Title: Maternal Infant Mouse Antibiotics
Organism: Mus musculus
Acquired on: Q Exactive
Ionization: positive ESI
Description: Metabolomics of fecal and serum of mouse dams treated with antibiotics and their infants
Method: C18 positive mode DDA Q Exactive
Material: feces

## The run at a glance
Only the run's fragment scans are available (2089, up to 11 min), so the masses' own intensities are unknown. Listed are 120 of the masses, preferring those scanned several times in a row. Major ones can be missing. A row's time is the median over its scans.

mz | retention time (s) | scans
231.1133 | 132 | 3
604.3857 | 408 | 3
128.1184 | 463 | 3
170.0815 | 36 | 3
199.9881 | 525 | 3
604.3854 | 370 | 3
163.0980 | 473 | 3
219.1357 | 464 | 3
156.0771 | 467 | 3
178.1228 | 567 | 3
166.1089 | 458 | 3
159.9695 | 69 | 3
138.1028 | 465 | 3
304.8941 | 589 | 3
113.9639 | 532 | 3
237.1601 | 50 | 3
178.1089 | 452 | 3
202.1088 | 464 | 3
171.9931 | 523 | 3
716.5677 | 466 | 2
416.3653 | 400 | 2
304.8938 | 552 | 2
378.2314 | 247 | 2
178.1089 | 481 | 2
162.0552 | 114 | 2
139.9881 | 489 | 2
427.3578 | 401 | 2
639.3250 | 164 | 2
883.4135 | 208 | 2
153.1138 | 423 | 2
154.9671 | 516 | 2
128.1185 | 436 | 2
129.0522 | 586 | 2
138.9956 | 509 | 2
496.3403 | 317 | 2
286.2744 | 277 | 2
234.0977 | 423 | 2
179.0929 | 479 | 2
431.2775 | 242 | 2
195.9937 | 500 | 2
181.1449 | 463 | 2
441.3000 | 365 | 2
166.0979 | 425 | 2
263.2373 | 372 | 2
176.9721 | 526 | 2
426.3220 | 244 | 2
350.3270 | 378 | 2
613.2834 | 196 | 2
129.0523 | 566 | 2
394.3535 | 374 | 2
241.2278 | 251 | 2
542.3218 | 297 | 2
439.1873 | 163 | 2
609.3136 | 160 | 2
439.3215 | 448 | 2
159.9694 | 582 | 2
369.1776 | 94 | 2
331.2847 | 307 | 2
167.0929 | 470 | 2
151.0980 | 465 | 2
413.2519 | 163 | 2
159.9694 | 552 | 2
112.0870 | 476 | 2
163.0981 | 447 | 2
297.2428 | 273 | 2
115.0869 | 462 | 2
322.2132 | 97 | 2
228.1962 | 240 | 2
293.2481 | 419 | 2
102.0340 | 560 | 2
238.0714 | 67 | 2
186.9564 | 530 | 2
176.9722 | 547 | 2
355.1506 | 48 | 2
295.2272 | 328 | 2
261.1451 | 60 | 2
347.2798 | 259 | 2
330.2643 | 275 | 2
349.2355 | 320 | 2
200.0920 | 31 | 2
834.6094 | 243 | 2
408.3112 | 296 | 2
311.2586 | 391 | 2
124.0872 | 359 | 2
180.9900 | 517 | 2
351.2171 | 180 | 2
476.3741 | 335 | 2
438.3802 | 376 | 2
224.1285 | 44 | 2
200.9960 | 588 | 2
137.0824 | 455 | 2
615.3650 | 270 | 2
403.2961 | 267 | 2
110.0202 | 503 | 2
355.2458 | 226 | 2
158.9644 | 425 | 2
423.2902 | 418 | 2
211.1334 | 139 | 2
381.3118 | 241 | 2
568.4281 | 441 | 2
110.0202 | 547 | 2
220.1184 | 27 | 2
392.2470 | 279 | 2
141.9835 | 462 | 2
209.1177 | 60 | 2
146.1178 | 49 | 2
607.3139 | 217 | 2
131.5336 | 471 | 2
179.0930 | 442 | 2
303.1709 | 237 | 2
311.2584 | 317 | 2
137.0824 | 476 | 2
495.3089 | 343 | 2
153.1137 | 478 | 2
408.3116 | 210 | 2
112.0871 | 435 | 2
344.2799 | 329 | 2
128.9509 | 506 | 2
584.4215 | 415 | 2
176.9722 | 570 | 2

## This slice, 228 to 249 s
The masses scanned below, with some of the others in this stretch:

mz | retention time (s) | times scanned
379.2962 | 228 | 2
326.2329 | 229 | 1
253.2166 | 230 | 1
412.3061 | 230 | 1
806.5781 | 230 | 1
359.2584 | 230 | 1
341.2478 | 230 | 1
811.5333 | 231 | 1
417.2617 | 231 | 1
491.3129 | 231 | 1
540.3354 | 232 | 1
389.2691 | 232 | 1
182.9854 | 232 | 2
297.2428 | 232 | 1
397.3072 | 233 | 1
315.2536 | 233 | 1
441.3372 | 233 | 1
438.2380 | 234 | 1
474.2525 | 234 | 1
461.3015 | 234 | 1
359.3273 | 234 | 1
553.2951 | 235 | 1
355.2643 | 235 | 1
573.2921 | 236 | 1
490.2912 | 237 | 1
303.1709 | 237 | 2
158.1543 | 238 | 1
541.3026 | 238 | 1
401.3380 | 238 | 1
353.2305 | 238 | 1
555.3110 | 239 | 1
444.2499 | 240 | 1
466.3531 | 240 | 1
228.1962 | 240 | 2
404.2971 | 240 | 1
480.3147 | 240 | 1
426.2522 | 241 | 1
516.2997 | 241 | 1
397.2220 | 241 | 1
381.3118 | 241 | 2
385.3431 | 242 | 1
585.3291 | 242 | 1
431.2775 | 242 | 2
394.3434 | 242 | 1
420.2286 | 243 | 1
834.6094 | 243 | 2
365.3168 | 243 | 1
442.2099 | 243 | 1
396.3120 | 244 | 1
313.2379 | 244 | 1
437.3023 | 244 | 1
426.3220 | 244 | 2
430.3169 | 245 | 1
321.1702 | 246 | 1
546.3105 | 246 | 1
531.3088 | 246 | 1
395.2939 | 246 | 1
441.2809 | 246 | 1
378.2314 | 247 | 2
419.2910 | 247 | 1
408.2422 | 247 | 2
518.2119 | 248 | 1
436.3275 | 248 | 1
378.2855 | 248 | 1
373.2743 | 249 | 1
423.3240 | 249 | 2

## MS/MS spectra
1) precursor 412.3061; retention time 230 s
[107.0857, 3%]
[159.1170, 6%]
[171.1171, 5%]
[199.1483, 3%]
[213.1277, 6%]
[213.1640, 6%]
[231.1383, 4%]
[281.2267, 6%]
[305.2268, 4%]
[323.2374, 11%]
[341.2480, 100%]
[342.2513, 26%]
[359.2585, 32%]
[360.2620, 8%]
Tentatively Norcholic acid, CC(CC(=O)O)C1CCC2C3C(O)CC4CC(O)CCC4(C)C3CC(O)C12C (C23H38O5, [M+NH4]+). Likely class: Steroids and steroid derivatives.
Candidates for C23H38O5 [M+NH4]+, with the chance of each: Norcholic acid, CC(CC(=O)O)C1CCC2C3C(O)CC4CC(O)CCC4(C)C3CC(O)C12C 53%; CC(CCC(=O)O)C1CCC2C1C(O)CC1C2C(O)CC2CC(O)CCC21C 8%; CC(CCC(=O)O)C1CCC2C3C(O)CC4CC(O)CCC4C3CC(O)C12C 5%; Noravicholic acid, CC(CC(=O)O)C1C(O)CC2C3C(O)CC4CC(O)CCC4(C)C3CCC21C 4%; CC(CCC(=O)O)C1C(O)CC2C1CCC1C2C(O)CC2CC(O)CCC21C 4%; other 26%
Assigned peaks: 359.2585 C23H35O3+ (loss of 2 H2O + NH3); 341.2480 C23H33O2+; 323.2374 C23H31O+; 281.2267 C21H29+; 213.1640 C16H21+; 213.1277 C15H17O+; 171.1171 C13H15+; 159.1170 C12H15+

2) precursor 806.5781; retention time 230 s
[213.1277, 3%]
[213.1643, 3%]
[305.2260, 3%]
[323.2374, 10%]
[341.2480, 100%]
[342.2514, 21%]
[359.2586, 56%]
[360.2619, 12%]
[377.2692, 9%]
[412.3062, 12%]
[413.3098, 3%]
Elutes with scan 1, and together they fit one molecule, C23H38O5, as [M+NH4]+ there and [2M+NH4]+ here. [2M+NH4]+ of C23H38O5; probably Norcholic acid, CC(CC(=O)O)C1CCC2C3C(O)CC4CC(O)CCC4(C)C3CC(O)C12C or a near isomer. Another ion of the same compound would help confirm this.
Assigned peaks: 412.3062 C23H42NO5+; 377.2692 C23H37O4+; 359.2586 C23H35O3+; 341.2480 C23H33O2+; 323.2374 C23H31O+

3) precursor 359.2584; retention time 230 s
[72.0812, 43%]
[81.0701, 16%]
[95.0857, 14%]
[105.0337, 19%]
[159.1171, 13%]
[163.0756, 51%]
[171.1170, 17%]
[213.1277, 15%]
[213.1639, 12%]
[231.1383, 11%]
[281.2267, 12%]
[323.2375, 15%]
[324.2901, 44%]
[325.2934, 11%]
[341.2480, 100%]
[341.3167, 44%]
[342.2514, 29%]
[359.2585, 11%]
Elutes with scan 2, and together they fit one molecule, C23H38O5, as [2M+NH4]+ there and [M+H-2H2O]+ here. That would make the ion C23H35O3+.
Assigned peaks: 359.2585 C23H35O3+ precursor; 341.2480 C23H33O2+ (loss of H2O); 323.2375 C23H31O+ (loss of 2 H2O); 281.2267 C21H29+ (loss of C2H6O3); 231.1383 C15H19O2+; 213.1639 C16H21+; 213.1277 C15H17O+; 171.1170 C13H15+; 163.0756 C10H11O2+; 159.1171 C12H15+; 105.0337 C7H5O+; 95.0857 C7H11+; 81.0701 C6H9+

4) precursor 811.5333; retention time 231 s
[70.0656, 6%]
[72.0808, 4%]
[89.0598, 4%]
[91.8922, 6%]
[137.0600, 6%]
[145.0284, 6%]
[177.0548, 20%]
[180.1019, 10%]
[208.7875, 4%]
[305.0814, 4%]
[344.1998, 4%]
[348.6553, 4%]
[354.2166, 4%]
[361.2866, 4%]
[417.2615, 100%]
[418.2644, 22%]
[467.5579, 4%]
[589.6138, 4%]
Elutes with scan 2, and the two masses fit one molecule, C23H38O5, as [2M+NH4]+ there and [2M+Na]+ here. [2M+Na]+ of C23H38O5; probably Norcholic acid, CC(CC(=O)O)C1CCC2C3C(O)CC4CC(O)CCC4(C)C3CC(O)C12C or a near isomer. Likely class: Steroids and steroid derivatives. Another ion of the same compound would help confirm this.
Assigned peaks: 417.2615 C23H38NaO5+; 305.0814 C19H13O4+; 177.0548 C10H9O3+; 145.0284 C9H5O2+; 137.0600 C8H9O2+

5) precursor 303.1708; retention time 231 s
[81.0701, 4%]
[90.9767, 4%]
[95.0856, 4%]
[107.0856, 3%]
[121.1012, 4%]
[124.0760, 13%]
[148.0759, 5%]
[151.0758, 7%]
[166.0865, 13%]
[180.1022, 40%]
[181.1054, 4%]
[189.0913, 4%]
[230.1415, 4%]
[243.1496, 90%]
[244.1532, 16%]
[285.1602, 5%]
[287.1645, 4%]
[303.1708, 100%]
Tentatively CCC1=C(C)C(=O)NC1=Cc1[nH]c(C)c(CCC(=O)O)c1C or a related isomer (C17H22N2O3, [M+H]+). Likely class: Tetrapyrroles and derivatives.
Candidates for C17H22N2O3 [M+H]+, with the chance of each: CCC1=C(C)C(=O)NC1=Cc1[nH]c(C)c(CCC(=O)O)c1C 29%; CCC1=C(CC)C(=Cc2[nH]cc(CCC(=O)O)c2C)NC1=O 5%; CCC1=C(C)C(=O)NC1=Cc1cc(C)c(CCCC(=O)O)[nH]1 4%; other 62%
Assigned peaks: 303.1708 C17H23N2O3+ precursor; 285.1602 C17H21N2O2+ (loss of H2O); 243.1496 C15H19N2O+ (loss of C2H4O2); 189.0913 C12H13O2+; 180.1022 C10H14NO2+; 166.0865 C9H12NO2+; 151.0758 C9H11O2+; 148.0759 C9H10NO+; 124.0760 C7H10NO+; 95.0856 C7H11+; 81.0701 C6H9+

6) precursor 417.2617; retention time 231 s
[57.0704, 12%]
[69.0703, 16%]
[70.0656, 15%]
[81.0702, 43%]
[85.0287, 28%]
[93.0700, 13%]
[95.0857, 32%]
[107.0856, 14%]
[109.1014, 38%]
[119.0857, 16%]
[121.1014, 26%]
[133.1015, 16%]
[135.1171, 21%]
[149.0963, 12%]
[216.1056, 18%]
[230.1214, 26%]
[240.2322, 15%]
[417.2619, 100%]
Elutes with scan 1, and the two masses fit one molecule, C23H38O5, as [M+NH4]+ there and [M+Na]+ here. Going by this scan only: Low-mass fragments fit 149.0963 C10H13O+, 135.1171 C10H15+, 133.1015 C10H13+, 119.0857 C9H11+, 109.1014 C8H13+, 107.0856 C8H11+, 95.0857 C7H11+, 93.0700 C7H9+, 85.0287 C4H5O2+, 81.0702 C6H9+, 70.0656 C4H8N+, 69.0703 C5H9+, 57.0704 C4H9+. Often a marker: 70.0656 (proline immonium); isomers are possible.

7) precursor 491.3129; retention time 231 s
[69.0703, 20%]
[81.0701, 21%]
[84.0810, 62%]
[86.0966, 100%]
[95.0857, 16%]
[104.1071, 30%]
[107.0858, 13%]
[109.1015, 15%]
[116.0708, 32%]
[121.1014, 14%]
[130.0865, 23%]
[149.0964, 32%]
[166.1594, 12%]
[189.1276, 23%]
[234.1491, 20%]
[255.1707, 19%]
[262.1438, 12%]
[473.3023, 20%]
Best ion formula, uncertain: C27H43N2O6+. A better scan would help confirm this.
Assigned peaks: 473.3023 C27H41N2O5+ (loss of H2O); 262.1438 C15H20NO3+; 255.1707 C13H23N2O3+; 234.1491 C14H20NO2+; 189.1276 C13H17O+; 166.1594 C11H20N+; 149.0964 C10H13O+; 130.0865 C6H12NO2+; 116.0708 C5H10NO2+; 109.1015 C8H13+; 107.0858 C8H11+; 104.1071 C5H14NO+; 95.0857 C7H11+; 86.0966 C5H12N+; 84.0810 C5H10N+; 81.0701 C6H9+; 69.0703 C5H9+

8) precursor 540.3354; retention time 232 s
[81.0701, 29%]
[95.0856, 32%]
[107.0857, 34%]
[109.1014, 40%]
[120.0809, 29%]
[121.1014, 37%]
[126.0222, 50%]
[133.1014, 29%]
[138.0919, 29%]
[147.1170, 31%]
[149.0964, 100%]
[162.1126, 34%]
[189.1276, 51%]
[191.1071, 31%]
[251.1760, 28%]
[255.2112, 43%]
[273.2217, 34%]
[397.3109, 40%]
Best ion formula, uncertain: C29H50NO6S+. Another ion of the same compound would help confirm this.
Assigned peaks: 397.3109 C27H41O2+; 273.2217 C19H29O+; 255.2112 C19H27+; 191.1071 C12H15O2+; 189.1276 C13H17O+; 162.1126 C7H16NO3+; 149.0964 C10H13O+; 147.1170 C11H15+; 138.0919 C8H12NO+; 133.1014 C10H13+; 126.0222 C2H8NO3S+; 120.0809 C8H10N+; 109.1014 C8H13+; 107.0857 C8H11+; 95.0856 C7H11+; 81.0701 C6H9+

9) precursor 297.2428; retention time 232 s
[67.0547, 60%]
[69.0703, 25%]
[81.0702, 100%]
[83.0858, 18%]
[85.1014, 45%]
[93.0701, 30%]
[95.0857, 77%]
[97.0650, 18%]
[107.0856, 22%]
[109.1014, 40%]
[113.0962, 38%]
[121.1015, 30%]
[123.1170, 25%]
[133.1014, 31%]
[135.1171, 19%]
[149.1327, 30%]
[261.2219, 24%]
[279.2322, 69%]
A weak lead: FA 18:1;O2, C18H34O4, [M+H-H2O]+.
Assigned peaks: 279.2322 C18H31O2+ (loss of H2O); 261.2219 C18H29O+ (loss of 2 H2O); 149.1327 C11H17+; 135.1171 C10H15+; 133.1014 C10H13+; 123.1170 C9H15+; 113.0962 C7H13O+; 109.1014 C8H13+; 107.0856 C8H11+; 97.0650 C6H9O+; 95.0857 C7H11+; 93.0701 C7H9+; 85.1014 C6H13+; 83.0858 C6H11+; 81.0702 C6H9+; 69.0703 C5H9+; 67.0547 C5H7+

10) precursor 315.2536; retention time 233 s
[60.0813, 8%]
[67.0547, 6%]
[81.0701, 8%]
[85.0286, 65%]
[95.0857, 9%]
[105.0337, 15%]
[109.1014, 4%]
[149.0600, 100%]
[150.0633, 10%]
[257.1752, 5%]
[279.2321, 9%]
Best ion formula, uncertain: C18H35O4+.

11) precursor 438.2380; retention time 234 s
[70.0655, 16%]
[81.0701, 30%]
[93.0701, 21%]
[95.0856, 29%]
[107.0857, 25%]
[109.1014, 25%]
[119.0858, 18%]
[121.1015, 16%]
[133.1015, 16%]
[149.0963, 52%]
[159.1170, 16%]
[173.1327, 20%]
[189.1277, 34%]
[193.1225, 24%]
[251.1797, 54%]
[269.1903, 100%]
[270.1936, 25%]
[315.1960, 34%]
Low-mass fragments fit 173.1327 C13H17+, 159.1170 C12H15+, 149.0963 C10H13O+, 133.1015 C10H13+, 119.0858 C9H11+, 109.1014 C8H13+, 107.0857 C8H11+, 95.0856 C7H11+, 93.0701 C7H9+, 81.0701 C6H9+, 70.0655 C4H8N+. Often a marker: 70.0655 (proline immonium); isomers are possible.

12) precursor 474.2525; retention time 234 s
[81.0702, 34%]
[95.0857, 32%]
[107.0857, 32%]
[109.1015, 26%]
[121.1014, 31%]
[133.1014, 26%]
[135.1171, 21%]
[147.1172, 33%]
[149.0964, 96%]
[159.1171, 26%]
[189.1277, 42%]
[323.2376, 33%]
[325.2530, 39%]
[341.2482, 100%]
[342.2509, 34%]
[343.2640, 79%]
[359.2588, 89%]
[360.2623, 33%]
Low-mass fragments fit 159.1171 C12H15+, 149.0964 C10H13O+, 147.1172 C11H15+, 135.1171 C10H15+, 133.1014 C10H13+, 109.1015 C8H13+, 107.0857 C8H11+, 95.0857 C7H11+, 81.0702 C6H9+.

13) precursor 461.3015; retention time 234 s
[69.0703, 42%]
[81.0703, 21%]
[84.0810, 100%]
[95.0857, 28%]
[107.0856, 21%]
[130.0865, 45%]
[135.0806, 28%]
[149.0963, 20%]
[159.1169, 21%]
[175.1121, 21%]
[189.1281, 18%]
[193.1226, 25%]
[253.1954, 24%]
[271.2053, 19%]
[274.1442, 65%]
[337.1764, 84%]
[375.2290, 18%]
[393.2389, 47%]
Composition C26H41N2O5+; not identified further.
Assigned peaks: 393.2389 C21H33N2O5+ (loss of C5H8); 375.2290 C21H31N2O4+ (loss of C5H10O); 337.1764 C17H25N2O5+; 274.1442 C16H20NO3+; 271.2053 C19H27O+; 253.1954 C19H25+; 193.1226 C12H17O2+; 189.1281 C13H17O+; 175.1121 C12H15O+; 159.1169 C12H15+; 149.0963 C10H13O+; 135.0806 C9H11O+; 130.0865 C6H12NO2+; 107.0856 C8H11+; 95.0857 C7H11+; 84.0810 C5H10N+; 81.0703 C6H9+; 69.0703 C5H9+

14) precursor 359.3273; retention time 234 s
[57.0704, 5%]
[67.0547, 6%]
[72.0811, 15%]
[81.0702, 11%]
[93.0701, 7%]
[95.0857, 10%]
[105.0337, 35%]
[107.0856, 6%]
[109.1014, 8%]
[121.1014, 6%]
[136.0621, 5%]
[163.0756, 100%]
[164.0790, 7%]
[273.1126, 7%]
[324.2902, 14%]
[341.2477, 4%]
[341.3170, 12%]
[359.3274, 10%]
Ion C20H43N2O3+, likely [M+H]+ of C20H42N2O3; structure open.

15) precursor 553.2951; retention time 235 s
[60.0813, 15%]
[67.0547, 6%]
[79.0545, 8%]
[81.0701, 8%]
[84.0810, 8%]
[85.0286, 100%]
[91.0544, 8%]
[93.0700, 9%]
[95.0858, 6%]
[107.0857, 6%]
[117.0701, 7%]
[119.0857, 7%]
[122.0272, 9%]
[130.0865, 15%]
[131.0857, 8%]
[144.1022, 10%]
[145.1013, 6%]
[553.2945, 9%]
Formula candidates: C28H45N2O7S+, score 0.67. Assuming C28H45N2O7S+: fragment formulas: 145.1013 C11H13+, 144.1022 C7H14NO2+, 131.0857 C10H11+, 130.0865 C6H12NO2+, 122.0272 C3H8NO2S+, 119.0857 C9H11+, 117.0701 C9H9+, 107.0857 C8H11+, 95.0858 C7H11+, 93.0700 C7H9+, 91.0544 C7H7+, 85.0286 C4H5O2+, 84.0810 C5H10N+, 81.0701 C6H9+, 79.0545 C6H7+, 67.0547 C5H7+, 60.0813 C3H10N+.

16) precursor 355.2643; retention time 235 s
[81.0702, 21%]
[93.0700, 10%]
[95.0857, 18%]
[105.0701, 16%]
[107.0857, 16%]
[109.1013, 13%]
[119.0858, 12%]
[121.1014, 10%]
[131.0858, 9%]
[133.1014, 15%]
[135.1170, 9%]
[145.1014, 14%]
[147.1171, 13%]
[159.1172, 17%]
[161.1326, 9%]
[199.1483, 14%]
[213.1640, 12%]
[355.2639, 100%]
Composition C24H35O2+; not identified further.
Assigned peaks: 355.2639 C24H35O2+ precursor; 213.1640 C16H21+; 199.1483 C15H19+; 161.1326 C12H17+; 159.1172 C12H15+; 147.1171 C11H15+; 145.1014 C11H13+; 135.1170 C10H15+; 133.1014 C10H13+; 131.0858 C10H11+; 119.0858 C9H11+; 109.1013 C8H13+; 107.0857 C8H11+; 105.0701 C8H9+; 95.0857 C7H11+; 93.0700 C7H9+; 81.0702 C6H9+

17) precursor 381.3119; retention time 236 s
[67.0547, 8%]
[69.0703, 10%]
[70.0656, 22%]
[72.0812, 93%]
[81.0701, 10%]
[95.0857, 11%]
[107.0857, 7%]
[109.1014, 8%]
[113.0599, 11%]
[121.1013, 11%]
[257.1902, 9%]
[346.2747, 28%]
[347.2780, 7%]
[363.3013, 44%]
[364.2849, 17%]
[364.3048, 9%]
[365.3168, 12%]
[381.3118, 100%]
Ion C22H41N2O3+, likely [M+H]+ of C22H40N2O3; structure open.
Candidates for C22H40N2O3 [M+H]+, with the chance of each: CCCCCC(O)C=CC1CCC(=O)C1CCCCC(=O)NCCCCN (in silico) 10%; other 90%
Assigned peaks: 381.3118 C22H41N2O3+ precursor; 364.2849 C22H38NO3+ (loss of NH3); 363.3013 C22H39N2O2+ (loss of H2O); 346.2747 C22H36NO2+ (loss of H2O + NH3); 113.0599 C6H9O2+; 109.1014 C8H13+; 107.0857 C8H11+; 95.0857 C7H11+; 81.0701 C6H9+; 72.0812 C4H10N+; 70.0656 C4H8N+; 69.0703 C5H9+; 67.0547 C5H7+

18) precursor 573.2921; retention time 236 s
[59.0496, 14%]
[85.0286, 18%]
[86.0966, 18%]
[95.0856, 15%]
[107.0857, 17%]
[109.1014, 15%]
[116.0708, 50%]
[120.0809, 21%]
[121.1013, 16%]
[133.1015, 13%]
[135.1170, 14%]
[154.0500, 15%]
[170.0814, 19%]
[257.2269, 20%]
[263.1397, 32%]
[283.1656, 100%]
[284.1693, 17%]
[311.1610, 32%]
Low-mass fragments fit 170.0814 C8H12NO3+, 154.0500 C7H8NO3+, 135.1170 C10H15+, 133.1015 C10H13+, 120.0809 C8H10N+, 116.0708 C5H10NO2+, 109.1014 C8H13+, 107.0857 C8H11+, 95.0856 C7H11+, 86.0966 C5H12N+, 85.0286 C4H5O2+, 59.0496 C3H7O+. Often a marker: 120.0809 (phenylalanine immonium), 86.0966 (leucine or isoleucine immonium); isomers are possible.

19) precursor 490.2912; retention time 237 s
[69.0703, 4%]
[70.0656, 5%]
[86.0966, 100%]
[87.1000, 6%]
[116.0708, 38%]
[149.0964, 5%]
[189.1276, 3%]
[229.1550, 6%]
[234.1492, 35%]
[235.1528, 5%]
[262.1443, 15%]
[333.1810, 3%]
Ion C26H40N3O6+, likely [M+H]+ of C26H39N3O6; structure open.
Assigned peaks: 262.1443 C15H20NO3+; 234.1492 C14H20NO2+; 229.1550 C11H21N2O3+; 149.0964 C10H13O+; 116.0708 C5H10NO2+; 86.0966 C5H12N+; 70.0656 C4H8N+; 69.0703 C5H9+

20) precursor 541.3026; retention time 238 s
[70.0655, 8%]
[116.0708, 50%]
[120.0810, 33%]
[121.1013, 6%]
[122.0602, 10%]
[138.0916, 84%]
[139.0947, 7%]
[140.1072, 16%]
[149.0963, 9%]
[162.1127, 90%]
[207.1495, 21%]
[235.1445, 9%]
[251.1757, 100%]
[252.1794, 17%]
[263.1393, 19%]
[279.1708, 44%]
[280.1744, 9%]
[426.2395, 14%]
Best ion formula, uncertain: C29H41N4O6+. A better scan would help confirm this.
Assigned peaks: 426.2395 C24H32N3O4+; 279.1708 C15H23N2O3+; 263.1393 C14H19N2O3+; 251.1757 C14H23N2O2+; 235.1445 C13H19N2O2+; 207.1495 C12H19N2O+; 162.1127 C7H16NO3+; 149.0963 C10H13O+; 140.1072 C8H14NO+; 138.0916 C8H12NO+; 122.0602 C7H8NO+; 120.0810 C8H10N+; 116.0708 C5H10NO2+; 70.0655 C4H8N+

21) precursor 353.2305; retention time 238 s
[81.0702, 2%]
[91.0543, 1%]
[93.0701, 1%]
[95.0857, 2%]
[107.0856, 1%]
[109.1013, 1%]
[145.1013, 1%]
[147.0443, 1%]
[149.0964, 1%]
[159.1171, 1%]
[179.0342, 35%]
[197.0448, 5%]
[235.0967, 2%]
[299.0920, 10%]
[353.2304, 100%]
Best ion formula, uncertain: C18H34NaO5+.

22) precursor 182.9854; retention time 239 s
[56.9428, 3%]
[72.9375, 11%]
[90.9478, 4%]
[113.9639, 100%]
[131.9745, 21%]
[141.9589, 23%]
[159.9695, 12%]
Reads as inorganic or metal-containing ion.

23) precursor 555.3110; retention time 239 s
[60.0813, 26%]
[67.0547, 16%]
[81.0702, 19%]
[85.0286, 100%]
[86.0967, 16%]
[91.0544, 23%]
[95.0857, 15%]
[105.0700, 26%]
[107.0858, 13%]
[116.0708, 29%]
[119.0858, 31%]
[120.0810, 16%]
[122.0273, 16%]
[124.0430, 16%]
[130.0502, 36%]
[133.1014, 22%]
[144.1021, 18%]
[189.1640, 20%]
Formula candidates: C28H47N2O7S+, score 0.68. Assuming C28H47N2O7S+: fragment formulas: 189.1640 C14H21+, 144.1021 C7H14NO2+, 133.1014 C10H13+, 130.0502 C5H8NO3+, 124.0430 C3H10NO2S+, 122.0273 C3H8NO2S+, 120.0810 C8H10N+, 119.0858 C9H11+, 116.0708 C5H10NO2+, 107.0858 C8H11+, 105.0700 C8H9+, 95.0857 C7H11+, 91.0544 C7H7+, 86.0967 C5H12N+, 85.0286 C4H5O2+, 81.0702 C6H9+, 67.0547 C5H7+, 60.0813 C3H10N+.

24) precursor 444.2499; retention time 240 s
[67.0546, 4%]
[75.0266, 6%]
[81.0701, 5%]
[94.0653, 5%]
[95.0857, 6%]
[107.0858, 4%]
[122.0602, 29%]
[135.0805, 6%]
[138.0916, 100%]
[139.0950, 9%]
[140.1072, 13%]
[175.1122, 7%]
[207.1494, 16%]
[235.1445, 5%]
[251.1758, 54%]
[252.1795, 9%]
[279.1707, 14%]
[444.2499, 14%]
Formula candidates: C24H34N3O5+, score 0.66. Top candidate: [M+H]+ of C24H33N3O5. Assuming C24H34N3O5+: fragments: 279.1707 C15H23N2O3+, 251.1758 C14H23N2O2+, 235.1445 C13H19N2O2+, 207.1494 C12H19N2O+, 175.1122 C12H15O+, 140.1072 C8H14NO+, 138.0916 C8H12NO+, 135.0805 C9H11O+, 122.0602 C7H8NO+, 107.0858 C8H11+, 95.0857 C7H11+, 94.0653 C6H8N+, 81.0701 C6H9+.

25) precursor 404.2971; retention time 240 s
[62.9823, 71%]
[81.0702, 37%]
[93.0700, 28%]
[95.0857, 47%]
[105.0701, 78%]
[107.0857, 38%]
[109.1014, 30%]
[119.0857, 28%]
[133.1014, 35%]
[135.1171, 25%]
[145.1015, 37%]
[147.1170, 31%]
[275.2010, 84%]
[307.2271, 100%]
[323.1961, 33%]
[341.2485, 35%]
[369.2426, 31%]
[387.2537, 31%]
Low-mass fragments fit 147.1170 C11H15+, 145.1015 C11H13+, 135.1171 C10H15+, 133.1014 C10H13+, 119.0857 C9H11+, 109.1014 C8H13+, 107.0857 C8H11+, 105.0701 C8H9+, 95.0857 C7H11+, 93.0700 C7H9+, 81.0702 C6H9+.

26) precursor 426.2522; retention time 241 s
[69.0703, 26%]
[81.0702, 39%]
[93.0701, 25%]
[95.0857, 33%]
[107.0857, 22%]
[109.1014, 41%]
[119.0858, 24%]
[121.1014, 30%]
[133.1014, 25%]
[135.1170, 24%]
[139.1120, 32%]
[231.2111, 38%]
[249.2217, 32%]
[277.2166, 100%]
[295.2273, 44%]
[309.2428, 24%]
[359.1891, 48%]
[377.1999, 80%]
Ion C19H40NO7S+, likely [M+NH4]+ of C19H36O7S; structure open.
Assigned peaks: 377.1999 C18H33O6S+; 359.1891 C18H31O5S+; 295.2273 C18H31O3+; 277.2166 C18H29O2+; 249.2217 C17H29O+; 231.2111 C17H27+; 139.1120 C9H15O+; 135.1170 C10H15+; 133.1014 C10H13+; 119.0858 C9H11+; 109.1014 C8H13+; 107.0857 C8H11+; 95.0857 C7H11+; 93.0701 C7H9+; 81.0702 C6H9+; 69.0703 C5H9+

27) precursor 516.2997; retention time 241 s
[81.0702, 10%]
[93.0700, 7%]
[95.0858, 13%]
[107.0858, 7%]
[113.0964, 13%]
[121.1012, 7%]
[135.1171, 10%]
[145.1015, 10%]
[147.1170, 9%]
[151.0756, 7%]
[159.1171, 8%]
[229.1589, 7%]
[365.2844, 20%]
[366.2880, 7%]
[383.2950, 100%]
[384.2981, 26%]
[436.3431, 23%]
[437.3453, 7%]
Ion C26H46NO7S+, likely [M+H]+ of C26H45NO7S; structure open.

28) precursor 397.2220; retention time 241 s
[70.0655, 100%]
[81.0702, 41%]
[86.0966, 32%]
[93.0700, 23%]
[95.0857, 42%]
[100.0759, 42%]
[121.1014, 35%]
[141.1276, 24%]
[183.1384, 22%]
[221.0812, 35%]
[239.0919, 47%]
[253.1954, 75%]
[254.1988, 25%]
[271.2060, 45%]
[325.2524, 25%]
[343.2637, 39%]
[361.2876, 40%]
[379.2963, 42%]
Low-mass fragments fit 141.1276 C9H17O+, 100.0759 C5H10NO+, 95.0857 C7H11+, 93.0700 C7H9+, 86.0966 C5H12N+, 81.0702 C6H9+, 70.0655 C4H8N+. Often a marker: 86.0966 (leucine or isoleucine immonium), 70.0655 (proline immonium); isomers are possible.

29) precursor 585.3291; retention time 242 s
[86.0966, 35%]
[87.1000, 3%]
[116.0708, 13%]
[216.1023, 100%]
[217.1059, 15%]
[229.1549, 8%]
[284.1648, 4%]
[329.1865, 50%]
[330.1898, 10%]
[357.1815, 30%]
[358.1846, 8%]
Formula candidates: C31H45N4O7+, score 0.21. Low-mass fragments fit 116.0708 C5H10NO2+, 86.0966 C5H12N+. Often a marker: 86.0966 (leucine or isoleucine immonium); isomers are possible.

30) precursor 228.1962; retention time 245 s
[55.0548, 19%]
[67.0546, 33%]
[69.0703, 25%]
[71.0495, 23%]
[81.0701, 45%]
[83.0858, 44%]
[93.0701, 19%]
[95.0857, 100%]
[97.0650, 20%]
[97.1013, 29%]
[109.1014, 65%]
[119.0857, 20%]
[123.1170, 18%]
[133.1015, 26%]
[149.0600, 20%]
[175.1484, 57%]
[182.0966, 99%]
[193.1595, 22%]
Composition C13H26NO2+; not identified further. Likely class: Fatty Acyls.
Assigned peaks: 193.1595 C13H21O+ (loss of H2O + NH3); 175.1484 C13H19+ (loss of 2 H2O + NH3); 133.1015 C10H13+; 123.1170 C9H15+; 119.0857 C9H11+; 109.1014 C8H13+; 97.1013 C7H13+; 97.0650 C6H9O+; 95.0857 C7H11+; 93.0701 C7H9+; 83.0858 C6H11+; 81.0701 C6H9+; 71.0495 C4H7O+; 69.0703 C5H9+; 67.0546 C5H7+; 55.0548 C4H7+

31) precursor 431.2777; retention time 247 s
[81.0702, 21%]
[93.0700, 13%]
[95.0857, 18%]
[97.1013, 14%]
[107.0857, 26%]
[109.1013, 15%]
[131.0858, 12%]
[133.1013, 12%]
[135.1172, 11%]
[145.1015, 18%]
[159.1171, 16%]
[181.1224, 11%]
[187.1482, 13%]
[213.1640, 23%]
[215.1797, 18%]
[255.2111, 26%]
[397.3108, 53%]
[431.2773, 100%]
Best ion formula, uncertain: C24H40NaO5+. Likely class: Steroids and steroid derivatives.
Assigned peaks: 431.2773 C24H40NaO5+ precursor; 255.2111 C19H27+; 215.1797 C16H23+; 213.1640 C16H21+; 187.1482 C14H19+; 181.1224 C11H17O2+; 159.1171 C12H15+; 145.1015 C11H13+; 135.1172 C10H15+; 133.1013 C10H13+; 131.0858 C10H11+; 109.1013 C8H13+; 107.0857 C8H11+; 97.1013 C7H13+; 95.0857 C7H11+; 93.0700 C7H9+; 81.0702 C6H9+

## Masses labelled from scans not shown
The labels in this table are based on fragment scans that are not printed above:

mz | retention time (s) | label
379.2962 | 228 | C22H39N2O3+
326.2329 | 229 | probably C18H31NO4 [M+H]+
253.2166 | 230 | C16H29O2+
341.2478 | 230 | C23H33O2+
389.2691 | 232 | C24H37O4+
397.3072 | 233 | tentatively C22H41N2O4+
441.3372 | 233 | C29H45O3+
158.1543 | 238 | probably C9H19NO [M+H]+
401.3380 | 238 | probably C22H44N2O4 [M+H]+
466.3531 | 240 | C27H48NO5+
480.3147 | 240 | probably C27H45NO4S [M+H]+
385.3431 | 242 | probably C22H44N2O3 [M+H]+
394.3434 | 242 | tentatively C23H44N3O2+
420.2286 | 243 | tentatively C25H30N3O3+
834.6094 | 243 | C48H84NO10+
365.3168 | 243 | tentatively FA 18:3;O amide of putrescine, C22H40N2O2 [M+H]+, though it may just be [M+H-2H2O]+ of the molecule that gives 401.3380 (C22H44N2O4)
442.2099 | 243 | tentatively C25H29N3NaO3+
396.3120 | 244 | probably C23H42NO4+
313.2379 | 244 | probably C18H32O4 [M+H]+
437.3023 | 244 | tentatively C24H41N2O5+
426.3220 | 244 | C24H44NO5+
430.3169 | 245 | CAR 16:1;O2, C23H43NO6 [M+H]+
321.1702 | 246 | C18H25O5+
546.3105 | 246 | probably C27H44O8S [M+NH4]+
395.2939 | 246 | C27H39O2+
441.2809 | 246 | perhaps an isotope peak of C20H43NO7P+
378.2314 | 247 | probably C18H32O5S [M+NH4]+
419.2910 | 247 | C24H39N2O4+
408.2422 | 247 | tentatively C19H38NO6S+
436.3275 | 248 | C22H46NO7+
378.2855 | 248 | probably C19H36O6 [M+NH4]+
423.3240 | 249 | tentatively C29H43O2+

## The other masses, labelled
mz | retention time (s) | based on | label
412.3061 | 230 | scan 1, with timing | probably [M+NH4]+ of the molecule that gives 806.5781 (likely Norcholic acid or an isomer)
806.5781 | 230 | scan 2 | likely Norcholic acid or an isomer, C23H38O5 [2M+NH4]+
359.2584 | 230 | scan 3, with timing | probably [M+H-2H2O]+ of the molecule that gives 806.5781 (likely Norcholic acid or an isomer)
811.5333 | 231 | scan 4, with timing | probably [2M+Na]+ of the molecule that gives 806.5781 (likely Norcholic acid or an isomer)
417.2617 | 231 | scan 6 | unknown
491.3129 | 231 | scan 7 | tentatively C27H43N2O6+
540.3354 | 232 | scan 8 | tentatively C29H50NO6S+
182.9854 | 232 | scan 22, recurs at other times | probably an inorganic or metal-containing ion (perhaps background, or a peak's tail)
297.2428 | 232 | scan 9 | tentatively FA 18:1;O2, C18H34O4 [M+H-H2O]+
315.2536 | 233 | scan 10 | tentatively C18H35O4+
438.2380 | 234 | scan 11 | unknown
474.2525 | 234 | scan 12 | unknown
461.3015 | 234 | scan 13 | C26H41N2O5+
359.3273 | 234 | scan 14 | probably C20H42N2O3 [M+H]+
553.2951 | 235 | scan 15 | unknown
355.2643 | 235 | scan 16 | C24H35O2+
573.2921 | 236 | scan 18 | unknown
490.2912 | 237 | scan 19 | probably C26H39N3O6 [M+H]+
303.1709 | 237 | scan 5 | tentatively CCC1=C(C)C(=O)NC1=Cc1[nH]c(C)c(CCC(=O)O)c1C or an isomer, C17H22N2O3 [M+H]+
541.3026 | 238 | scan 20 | tentatively C29H41N4O6+
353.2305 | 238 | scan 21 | tentatively C18H34NaO5+
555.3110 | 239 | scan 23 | unknown
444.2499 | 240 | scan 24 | unknown
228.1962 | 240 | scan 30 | C13H26NO2+
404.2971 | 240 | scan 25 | unknown
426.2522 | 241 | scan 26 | probably C19H36O7S [M+NH4]+
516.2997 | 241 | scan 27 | probably C26H45NO7S [M+H]+
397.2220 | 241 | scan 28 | unknown
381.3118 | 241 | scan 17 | probably C22H40N2O3 [M+H]+
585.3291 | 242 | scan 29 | unknown
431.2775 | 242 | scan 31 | tentatively C24H40NaO5+
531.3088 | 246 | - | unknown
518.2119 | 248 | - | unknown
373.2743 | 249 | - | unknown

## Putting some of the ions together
- At 230 s, 4 masses probably come from one molecule, likely Norcholic acid or an isomer (C23H38O5): 806.5781 [2M+NH4]+, 412.3061 [M+NH4]+, 359.2584 [M+H-2H2O]+ and 811.5333 [2M+Na]+.